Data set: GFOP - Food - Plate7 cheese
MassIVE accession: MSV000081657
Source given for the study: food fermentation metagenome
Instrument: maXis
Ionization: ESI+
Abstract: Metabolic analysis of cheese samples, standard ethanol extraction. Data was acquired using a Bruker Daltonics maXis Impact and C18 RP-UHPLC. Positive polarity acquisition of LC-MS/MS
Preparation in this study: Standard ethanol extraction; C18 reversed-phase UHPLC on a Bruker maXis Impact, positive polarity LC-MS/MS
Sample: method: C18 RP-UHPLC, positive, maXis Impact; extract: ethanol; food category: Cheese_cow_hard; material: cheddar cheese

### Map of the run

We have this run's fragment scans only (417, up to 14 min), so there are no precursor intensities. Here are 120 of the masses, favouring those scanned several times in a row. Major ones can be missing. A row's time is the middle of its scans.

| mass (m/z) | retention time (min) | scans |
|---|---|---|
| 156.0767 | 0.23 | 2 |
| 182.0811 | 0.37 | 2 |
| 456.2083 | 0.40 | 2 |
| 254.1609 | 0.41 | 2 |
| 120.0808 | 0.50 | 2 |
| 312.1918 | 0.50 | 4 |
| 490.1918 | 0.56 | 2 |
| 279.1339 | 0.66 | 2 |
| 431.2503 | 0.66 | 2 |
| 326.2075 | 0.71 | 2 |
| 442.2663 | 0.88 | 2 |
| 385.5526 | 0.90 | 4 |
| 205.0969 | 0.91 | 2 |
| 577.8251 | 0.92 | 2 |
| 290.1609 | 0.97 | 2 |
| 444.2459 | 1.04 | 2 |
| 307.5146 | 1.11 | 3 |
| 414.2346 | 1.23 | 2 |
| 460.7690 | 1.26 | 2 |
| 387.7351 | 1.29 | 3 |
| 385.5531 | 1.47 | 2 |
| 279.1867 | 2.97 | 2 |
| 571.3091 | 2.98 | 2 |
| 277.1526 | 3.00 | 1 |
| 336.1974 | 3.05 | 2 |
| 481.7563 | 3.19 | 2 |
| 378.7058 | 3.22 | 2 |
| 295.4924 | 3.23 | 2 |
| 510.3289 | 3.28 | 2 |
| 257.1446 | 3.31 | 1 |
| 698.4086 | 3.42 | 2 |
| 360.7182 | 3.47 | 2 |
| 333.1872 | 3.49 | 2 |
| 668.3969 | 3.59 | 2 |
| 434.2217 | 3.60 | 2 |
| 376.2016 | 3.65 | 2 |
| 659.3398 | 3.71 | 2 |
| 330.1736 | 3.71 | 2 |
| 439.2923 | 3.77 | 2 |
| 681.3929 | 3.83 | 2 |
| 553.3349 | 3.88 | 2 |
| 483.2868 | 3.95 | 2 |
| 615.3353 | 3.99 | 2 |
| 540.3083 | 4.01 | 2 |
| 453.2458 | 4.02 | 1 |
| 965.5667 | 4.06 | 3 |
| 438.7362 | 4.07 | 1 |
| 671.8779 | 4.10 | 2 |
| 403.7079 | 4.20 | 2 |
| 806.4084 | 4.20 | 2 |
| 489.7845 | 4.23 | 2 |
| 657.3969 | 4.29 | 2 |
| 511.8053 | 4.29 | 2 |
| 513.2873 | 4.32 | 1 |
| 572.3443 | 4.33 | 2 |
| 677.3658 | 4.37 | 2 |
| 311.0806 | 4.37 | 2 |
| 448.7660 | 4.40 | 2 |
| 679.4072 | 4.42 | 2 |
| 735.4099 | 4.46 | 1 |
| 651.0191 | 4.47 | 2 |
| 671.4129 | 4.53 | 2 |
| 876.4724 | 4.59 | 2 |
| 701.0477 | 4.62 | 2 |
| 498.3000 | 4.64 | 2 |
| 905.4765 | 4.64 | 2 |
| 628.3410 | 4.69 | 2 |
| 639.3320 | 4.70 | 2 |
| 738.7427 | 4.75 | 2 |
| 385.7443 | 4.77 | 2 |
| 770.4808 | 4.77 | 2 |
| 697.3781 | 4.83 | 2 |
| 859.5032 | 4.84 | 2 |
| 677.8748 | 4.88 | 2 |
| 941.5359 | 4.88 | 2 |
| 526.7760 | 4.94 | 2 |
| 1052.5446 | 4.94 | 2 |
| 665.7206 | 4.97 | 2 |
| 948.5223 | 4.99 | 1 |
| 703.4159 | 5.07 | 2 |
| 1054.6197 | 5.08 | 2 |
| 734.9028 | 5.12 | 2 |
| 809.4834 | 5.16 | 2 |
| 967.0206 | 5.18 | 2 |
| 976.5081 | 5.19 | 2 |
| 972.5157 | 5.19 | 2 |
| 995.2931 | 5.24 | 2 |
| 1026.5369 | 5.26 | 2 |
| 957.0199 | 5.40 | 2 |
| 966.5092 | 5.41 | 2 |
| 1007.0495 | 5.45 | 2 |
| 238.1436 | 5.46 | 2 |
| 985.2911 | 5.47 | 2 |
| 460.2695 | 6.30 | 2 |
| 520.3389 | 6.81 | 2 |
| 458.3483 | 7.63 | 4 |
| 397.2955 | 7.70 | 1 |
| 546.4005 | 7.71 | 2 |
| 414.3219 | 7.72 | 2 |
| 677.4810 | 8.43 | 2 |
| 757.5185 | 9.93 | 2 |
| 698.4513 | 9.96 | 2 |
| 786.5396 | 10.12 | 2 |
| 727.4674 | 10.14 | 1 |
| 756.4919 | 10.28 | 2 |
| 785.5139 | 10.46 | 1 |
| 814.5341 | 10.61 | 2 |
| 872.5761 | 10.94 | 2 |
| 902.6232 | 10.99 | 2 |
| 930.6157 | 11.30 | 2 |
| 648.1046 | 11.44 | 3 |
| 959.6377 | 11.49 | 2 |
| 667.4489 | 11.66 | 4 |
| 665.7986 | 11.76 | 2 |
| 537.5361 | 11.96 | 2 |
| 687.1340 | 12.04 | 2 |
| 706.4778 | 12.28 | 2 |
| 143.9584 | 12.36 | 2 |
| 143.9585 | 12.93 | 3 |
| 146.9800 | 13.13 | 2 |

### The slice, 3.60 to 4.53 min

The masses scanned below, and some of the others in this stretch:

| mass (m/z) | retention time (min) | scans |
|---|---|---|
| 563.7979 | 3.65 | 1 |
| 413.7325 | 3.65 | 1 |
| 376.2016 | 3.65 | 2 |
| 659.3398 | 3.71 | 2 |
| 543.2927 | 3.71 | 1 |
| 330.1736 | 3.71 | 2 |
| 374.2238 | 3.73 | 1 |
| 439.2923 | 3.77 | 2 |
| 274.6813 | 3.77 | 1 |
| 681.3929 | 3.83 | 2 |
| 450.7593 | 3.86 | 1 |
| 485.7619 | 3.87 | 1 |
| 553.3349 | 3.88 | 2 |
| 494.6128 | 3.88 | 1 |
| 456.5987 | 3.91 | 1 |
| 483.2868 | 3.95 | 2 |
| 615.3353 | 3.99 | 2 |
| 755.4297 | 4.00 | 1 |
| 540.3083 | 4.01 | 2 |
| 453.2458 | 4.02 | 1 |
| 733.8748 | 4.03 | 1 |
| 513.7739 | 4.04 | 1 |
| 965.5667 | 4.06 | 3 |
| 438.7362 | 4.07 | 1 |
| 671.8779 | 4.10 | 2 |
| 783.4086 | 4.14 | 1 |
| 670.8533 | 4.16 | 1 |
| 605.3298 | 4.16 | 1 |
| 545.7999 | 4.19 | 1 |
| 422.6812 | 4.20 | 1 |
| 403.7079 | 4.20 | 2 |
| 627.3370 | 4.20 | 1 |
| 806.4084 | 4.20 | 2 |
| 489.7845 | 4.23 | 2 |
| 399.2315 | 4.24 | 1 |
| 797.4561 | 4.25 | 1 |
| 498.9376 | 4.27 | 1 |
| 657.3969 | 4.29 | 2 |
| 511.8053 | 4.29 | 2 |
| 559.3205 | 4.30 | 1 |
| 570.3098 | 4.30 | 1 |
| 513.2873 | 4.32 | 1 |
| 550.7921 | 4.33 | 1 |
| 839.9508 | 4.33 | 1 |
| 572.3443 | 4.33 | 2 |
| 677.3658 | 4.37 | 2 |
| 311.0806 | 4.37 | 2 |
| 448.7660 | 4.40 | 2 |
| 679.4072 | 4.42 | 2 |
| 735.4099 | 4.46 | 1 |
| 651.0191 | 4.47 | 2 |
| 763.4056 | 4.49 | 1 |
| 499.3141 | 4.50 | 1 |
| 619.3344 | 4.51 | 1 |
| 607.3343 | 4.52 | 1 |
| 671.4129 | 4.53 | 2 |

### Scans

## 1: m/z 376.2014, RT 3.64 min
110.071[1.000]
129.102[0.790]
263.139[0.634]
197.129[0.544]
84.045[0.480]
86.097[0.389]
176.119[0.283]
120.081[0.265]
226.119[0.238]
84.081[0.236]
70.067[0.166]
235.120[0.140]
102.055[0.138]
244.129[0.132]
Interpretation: Small ions: 129.102 C6H13N2O+, 120.081 C8H10N+, 110.071 C5H8N3+, 102.055 C4H8NO2+, 84.081 C5H10N+, 84.045 C4H6NO+. Possible markers: 120.081 (phenylalanine immonium), 110.071 (histidine immonium), 84.081 (lysine or pipecolate immonium). No formula scored well. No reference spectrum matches.

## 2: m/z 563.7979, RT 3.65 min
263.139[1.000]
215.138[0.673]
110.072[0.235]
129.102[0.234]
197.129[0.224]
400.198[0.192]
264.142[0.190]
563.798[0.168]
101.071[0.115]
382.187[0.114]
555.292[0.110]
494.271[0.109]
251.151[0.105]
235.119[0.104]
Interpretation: Small ions: 129.102 C6H13N2O+, 101.071 C4H9N2O+. No formula scored well. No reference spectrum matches.

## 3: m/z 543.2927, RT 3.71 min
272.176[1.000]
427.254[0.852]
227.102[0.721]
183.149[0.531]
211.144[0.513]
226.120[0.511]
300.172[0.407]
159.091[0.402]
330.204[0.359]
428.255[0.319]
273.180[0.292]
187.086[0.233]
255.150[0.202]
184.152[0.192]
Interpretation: Ion C27H39N6O6+, likely [M+H]+ of C27H38N6O6; structure open.
Peaks: 159.091 C10H11N2+; 183.149 C10H19N2O+; 187.086 C11H11N2O+; 211.144 C11H19N2O2+; 255.150 C16H19N2O+; 272.176 C16H22N3O+; 427.254 C20H35N4O6+
Ranked candidates for C27H38N6O6 [M+H]+: 0.15 CC(C)CC(NC(=O)C(N)Cc1c[nH]c2ccccc12)C(=O)NC(CCC(N)=O)C(=O)N1CCCC1C(=O)O (in silico); 0.06 CCC(C)C(NC(=O)C(N)Cc1c[nH]c2ccccc12)C(=O)NC(CCC(N)=O)C(=O)N1CCCC1C(=O)O (in silico); 0.79 something else

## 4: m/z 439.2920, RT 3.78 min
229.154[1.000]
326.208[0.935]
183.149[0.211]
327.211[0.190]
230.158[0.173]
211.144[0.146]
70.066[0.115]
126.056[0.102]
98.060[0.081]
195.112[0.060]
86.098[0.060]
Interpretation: Ion C22H39N4O5+, likely [M+H]+ of C22H38N4O5; structure open. Class: Polypeptides.
Peaks: 98.060 C5H8NO+; 126.056 C6H8NO2+; 183.149 C10H19N2O+; 195.112 C10H15N2O2+; 211.144 C11H19N2O2+; 229.154 C11H21N2O3+; 326.208 C16H28N3O4+
Ranked candidates for C22H38N4O5 [M+H]+: 0.09 CC(C)CC(N)C(=O)N1CCCC1C(=O)N1CCCC1C(=O)NC(CC(C)C)C(=O)O; 0.07 CCC(C)C(N)C(=O)N1CCCC1C(=O)N1CCCC1C(=O)NC(CC(C)C)C(=O)O (in silico); 0.04 CCC(C)C(NC(=O)C1CCCN1C(=O)C1CCCN1C(=O)C(N)CC(C)C)C(=O)O (in silico); 0.04 CCC(C)C(N)C(=O)N1CCCC1C(=O)N1CCCC1C(=O)NC(C(=O)O)C(C)CC (in silico); 0.76 something else

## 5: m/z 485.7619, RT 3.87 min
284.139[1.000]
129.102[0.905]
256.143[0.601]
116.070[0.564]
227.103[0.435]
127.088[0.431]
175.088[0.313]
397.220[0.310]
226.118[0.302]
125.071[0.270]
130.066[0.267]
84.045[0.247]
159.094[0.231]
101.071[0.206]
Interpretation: Small ions: 101.071 C4H9N2O+. No formula scored well. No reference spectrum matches.

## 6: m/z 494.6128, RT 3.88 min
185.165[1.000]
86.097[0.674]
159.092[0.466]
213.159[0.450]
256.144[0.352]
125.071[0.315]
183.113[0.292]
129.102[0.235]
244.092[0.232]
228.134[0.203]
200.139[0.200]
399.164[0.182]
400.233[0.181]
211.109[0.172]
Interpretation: Small ions: 159.092 C10H11N2+, 86.097 C5H12N+. Possible markers: 159.092 (tryptophan immonium), 86.097 (leucine or isoleucine immonium). No formula scored well. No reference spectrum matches.

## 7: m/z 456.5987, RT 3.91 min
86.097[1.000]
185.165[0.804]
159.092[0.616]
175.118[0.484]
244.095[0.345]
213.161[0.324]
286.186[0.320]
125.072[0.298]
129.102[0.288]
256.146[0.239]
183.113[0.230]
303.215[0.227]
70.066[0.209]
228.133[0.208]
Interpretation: Small ions: 159.092 C10H11N2+, 125.072 C6H9N2O+, 86.097 C5H12N+. Possible markers: 159.092 (tryptophan immonium), 86.097 (leucine or isoleucine immonium). No formula scored well. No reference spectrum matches.

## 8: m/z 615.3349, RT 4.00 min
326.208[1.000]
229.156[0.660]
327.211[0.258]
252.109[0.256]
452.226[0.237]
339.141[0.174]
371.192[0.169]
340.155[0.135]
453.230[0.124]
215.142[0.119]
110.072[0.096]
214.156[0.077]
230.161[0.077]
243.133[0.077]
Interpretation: No formula scored well. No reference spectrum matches.

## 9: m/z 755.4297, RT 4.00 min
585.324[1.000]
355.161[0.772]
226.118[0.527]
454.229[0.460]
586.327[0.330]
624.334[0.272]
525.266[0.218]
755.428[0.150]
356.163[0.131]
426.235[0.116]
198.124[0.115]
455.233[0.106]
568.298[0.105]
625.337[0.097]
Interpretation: Ion C34H59N8O11+, likely [M+H]+ of C34H58N8O11; structure open.
Peaks: 198.124 C9H16N3O2+; 226.118 C10H16N3O3+; 568.298 C26H42N5O9+; 624.334 C28H46N7O9+; 755.428 C34H59N8O11+ precursor

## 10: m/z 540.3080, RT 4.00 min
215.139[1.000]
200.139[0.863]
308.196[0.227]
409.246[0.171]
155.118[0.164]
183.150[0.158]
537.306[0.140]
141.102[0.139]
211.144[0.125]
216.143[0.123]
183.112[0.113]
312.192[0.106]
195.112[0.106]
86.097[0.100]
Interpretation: Small ions: 141.102 C7H13N2O+, 86.097 C5H12N+. No formula scored well. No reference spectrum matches.

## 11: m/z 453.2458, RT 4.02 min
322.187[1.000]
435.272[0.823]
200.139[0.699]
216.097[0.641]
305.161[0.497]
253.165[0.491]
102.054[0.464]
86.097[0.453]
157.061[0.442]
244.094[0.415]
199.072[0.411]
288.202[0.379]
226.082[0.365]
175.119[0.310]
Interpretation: Small ions: 157.061 C6H9N2O3+, 86.097 C5H12N+. Possible markers: 86.097 (leucine or isoleucine immonium). No formula scored well. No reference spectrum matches.

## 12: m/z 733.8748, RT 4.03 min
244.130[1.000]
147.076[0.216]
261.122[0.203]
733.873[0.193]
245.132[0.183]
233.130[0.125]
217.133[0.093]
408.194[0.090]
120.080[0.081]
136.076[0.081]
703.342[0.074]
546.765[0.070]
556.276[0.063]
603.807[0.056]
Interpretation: Small ions: 136.076 C8H10NO+, 120.080 C8H10N+. No formula scored well. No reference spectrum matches.

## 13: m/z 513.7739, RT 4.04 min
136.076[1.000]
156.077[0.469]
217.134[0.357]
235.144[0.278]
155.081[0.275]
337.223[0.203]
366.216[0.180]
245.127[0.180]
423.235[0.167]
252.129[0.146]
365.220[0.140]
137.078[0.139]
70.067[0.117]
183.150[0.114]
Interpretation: Small ions: 156.077 C6H10N3O2+, 136.076 C8H10NO+. Possible markers: 136.076 (tyrosine immonium). No formula scored well. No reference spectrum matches.

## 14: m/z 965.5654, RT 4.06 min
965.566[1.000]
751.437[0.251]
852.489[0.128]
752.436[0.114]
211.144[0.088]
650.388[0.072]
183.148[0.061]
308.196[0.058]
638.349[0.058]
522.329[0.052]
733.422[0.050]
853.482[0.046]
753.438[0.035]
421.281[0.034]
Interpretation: Tentatively CCC(C)C(N)C(=O)N1CCCC1C(=O)N1CCCC1C(=O)NC(CC(C)C)C(=O)NC(C(=O)NC(CCC(N)=O)C(=O)NC(C(=O)N1CCCC1C(=O)NC(C(=O)O)C(C)C)C(C)O)C(C)O or a related isomer (C45H76N10O13, [M+H]+).
Peaks: 211.144 C11H19N2O2+; 852.489 C44H66N7O10+; 965.566 C45H77N10O13+ precursor

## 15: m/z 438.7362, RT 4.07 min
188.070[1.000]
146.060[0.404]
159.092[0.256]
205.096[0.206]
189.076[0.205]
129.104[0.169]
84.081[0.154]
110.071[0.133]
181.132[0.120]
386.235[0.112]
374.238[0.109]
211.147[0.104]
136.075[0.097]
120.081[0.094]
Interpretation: Small ions: 159.092 C10H11N2+, 120.081 C8H10N+, 110.071 C5H8N3+, 84.081 C5H10N+. Possible markers: 159.092 (tryptophan immonium), 84.081 (lysine or pipecolate immonium). No formula scored well. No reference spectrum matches.

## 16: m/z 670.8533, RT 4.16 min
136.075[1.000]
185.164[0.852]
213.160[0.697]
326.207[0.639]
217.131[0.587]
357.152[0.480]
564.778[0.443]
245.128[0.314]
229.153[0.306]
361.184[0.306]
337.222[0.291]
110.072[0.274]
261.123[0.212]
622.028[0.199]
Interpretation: No formula scored well. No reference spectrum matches.

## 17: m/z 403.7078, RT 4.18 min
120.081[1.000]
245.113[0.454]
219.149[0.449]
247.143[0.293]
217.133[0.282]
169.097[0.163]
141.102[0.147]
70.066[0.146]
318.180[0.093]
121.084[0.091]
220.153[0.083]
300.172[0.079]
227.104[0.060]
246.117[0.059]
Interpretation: Small ions: 141.102 C7H13N2O+, 120.081 C8H10N+. Possible markers: 120.081 (phenylalanine immonium). No formula scored well. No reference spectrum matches.

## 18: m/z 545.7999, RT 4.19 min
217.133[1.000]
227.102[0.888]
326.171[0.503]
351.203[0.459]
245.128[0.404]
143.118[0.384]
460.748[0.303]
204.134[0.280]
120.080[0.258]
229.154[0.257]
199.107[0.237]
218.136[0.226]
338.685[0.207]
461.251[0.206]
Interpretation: Small ions: 143.118 C7H15N2O+, 120.080 C8H10N+. Possible markers: 120.080 (phenylalanine immonium). No formula scored well. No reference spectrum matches.

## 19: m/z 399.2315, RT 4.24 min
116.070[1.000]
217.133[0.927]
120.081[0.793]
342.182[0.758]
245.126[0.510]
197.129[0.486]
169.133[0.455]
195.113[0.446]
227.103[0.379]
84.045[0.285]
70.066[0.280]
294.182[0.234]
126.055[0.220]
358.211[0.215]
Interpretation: Small ions: 126.055 C6H8NO2+, 120.081 C8H10N+, 116.070 C5H10NO2+, 84.045 C4H6NO+, 70.066 C4H8N+. Possible markers: 120.081 (phenylalanine immonium), 84.045 (glutamate or glutamine fragment), 70.066 (proline immonium). No formula scored well. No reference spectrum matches.

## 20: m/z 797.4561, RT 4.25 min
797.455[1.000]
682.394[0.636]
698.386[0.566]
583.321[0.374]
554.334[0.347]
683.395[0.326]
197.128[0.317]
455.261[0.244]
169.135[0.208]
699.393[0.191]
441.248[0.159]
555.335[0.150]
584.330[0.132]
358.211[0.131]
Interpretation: Ion C40H61N8O9+, likely [M+H]+ of C40H60N8O9; structure open.
Peaks: 197.128 C10H17N2O2+; 455.261 C20H35N6O6+; 583.321 C25H43N8O8+; 584.330 C27H46N5O9+; 683.395 C39H51N6O5+; 698.386 C35H52N7O8+ (loss of C5H9NO); 699.393 C35H53N7O8+•; 797.455 C40H61N8O9+ precursor
Ranked candidates for C40H60N8O9 [M+H]+: 0.12 CC(C)CC(NC(=O)C(Cc1ccccc1)NC(=O)C1CCCN1C(=O)C1CCCN1C(=O)C(N)C(C)C)C(=O)NC(CCC(N)=O)C(=O)N1CCCC1C(=O)O; 0.88 something else

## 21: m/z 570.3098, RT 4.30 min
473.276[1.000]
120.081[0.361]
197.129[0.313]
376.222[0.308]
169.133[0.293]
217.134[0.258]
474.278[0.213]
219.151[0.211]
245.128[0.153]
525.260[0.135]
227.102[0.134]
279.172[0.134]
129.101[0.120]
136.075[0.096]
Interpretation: Small ions: 120.081 C8H10N+. Possible markers: 120.081 (phenylalanine immonium). No formula scored well. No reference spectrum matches.

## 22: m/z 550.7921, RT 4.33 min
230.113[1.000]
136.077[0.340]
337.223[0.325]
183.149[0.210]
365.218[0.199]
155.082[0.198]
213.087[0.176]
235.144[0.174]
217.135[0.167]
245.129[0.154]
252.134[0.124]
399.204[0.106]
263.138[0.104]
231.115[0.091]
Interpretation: Small ions: 155.082 C7H11N2O2+. No formula scored well. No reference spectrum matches.

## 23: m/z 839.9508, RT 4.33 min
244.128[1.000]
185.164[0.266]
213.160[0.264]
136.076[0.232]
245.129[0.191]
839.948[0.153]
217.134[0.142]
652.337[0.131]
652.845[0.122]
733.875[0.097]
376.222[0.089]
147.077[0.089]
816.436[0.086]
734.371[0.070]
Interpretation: Small ions: 147.077 C5H11N2O3+, 136.076 C8H10NO+. Possible markers: 136.076 (tyrosine immonium). No formula scored well. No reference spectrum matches.

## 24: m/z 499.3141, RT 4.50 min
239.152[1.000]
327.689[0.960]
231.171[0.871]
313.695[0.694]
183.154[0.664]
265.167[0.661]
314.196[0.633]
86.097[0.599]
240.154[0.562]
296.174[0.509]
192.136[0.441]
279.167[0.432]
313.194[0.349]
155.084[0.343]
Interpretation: Small ions: 86.097 C5H12N+. Possible markers: 86.097 (leucine or isoleucine immonium). No formula scored well. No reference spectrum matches.

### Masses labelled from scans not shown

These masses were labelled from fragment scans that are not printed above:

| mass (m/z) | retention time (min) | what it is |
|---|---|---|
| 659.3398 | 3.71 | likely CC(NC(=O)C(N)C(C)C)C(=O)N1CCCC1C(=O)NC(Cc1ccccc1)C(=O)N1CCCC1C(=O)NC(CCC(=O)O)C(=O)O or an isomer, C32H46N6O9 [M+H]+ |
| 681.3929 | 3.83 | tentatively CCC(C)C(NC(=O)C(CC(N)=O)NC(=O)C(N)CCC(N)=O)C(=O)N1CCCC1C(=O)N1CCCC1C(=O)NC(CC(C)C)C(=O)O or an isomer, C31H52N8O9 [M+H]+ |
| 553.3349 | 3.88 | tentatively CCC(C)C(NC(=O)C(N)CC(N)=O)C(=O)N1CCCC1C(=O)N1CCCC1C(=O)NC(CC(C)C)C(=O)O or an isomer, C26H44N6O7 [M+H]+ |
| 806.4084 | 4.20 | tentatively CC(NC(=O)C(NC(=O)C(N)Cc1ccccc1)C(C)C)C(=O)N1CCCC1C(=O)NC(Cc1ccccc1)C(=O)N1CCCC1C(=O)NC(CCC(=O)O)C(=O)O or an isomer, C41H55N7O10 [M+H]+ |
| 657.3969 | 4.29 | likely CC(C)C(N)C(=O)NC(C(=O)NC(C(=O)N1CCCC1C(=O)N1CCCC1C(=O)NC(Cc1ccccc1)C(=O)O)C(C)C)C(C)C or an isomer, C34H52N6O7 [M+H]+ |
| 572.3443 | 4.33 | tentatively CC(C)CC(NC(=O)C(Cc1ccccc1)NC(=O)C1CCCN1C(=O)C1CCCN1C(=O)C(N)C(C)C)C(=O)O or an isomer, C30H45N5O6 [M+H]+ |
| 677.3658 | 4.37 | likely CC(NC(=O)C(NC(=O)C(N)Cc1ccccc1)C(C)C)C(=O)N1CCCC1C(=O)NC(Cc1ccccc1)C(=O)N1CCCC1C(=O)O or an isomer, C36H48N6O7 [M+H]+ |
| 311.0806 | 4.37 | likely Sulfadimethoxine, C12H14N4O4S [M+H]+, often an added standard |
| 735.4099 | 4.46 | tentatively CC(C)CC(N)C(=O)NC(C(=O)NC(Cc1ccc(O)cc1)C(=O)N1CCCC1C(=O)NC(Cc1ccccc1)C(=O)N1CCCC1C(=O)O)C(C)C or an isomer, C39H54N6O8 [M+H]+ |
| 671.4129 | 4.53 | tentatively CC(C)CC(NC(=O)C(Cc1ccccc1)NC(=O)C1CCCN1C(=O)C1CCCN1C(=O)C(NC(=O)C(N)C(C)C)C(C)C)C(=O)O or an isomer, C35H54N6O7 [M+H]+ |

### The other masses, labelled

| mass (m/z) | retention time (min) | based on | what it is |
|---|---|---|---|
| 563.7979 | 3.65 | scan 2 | unknown |
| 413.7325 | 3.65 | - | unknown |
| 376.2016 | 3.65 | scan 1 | unknown |
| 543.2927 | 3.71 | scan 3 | probably C27H38N6O6 [M+H]+ |
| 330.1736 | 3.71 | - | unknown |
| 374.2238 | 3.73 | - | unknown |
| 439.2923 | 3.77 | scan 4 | probably C22H38N4O5 [M+H]+ |
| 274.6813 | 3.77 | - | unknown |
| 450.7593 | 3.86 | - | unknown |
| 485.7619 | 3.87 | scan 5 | unknown |
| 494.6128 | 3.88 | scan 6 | unknown |
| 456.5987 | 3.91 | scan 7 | unknown |
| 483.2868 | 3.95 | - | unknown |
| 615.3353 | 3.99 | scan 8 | unknown |
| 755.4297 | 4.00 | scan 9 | probably C34H58N8O11 [M+H]+ |
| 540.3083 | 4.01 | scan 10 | unknown |
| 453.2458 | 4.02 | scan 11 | unknown |
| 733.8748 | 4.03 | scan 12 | unknown |
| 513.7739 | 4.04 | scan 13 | unknown |
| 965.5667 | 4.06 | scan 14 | tentatively CCC(C)C(N)C(=O)N1CCCC1C(=O)N1CCCC1C(=O)NC(CC(C)C)C(=O)NC(C(=O)NC(CCC(N)=O)C(=O)NC(C(=O)N1CCCC1C(=O)NC(C(=O)O)C(C)C)C(C)O)C(C)O or an isomer, C45H76N10O13 [M+H]+ |
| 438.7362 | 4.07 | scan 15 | unknown |
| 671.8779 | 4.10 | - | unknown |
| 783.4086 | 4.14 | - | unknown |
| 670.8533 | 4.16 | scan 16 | unknown |
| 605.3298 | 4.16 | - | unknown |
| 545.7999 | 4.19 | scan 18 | unknown |
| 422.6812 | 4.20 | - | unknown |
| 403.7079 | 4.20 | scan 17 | unknown |
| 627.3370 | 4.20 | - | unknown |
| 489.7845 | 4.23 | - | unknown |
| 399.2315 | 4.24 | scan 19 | unknown |
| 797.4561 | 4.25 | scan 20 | probably C40H60N8O9 [M+H]+ |
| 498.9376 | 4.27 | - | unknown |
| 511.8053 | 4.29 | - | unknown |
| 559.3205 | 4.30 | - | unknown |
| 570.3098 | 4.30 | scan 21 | unknown |
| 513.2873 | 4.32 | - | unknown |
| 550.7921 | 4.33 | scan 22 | unknown |
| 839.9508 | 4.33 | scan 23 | unknown |
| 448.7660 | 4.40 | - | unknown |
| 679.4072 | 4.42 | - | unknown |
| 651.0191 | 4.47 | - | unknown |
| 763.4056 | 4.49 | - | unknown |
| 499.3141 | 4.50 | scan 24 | unknown |
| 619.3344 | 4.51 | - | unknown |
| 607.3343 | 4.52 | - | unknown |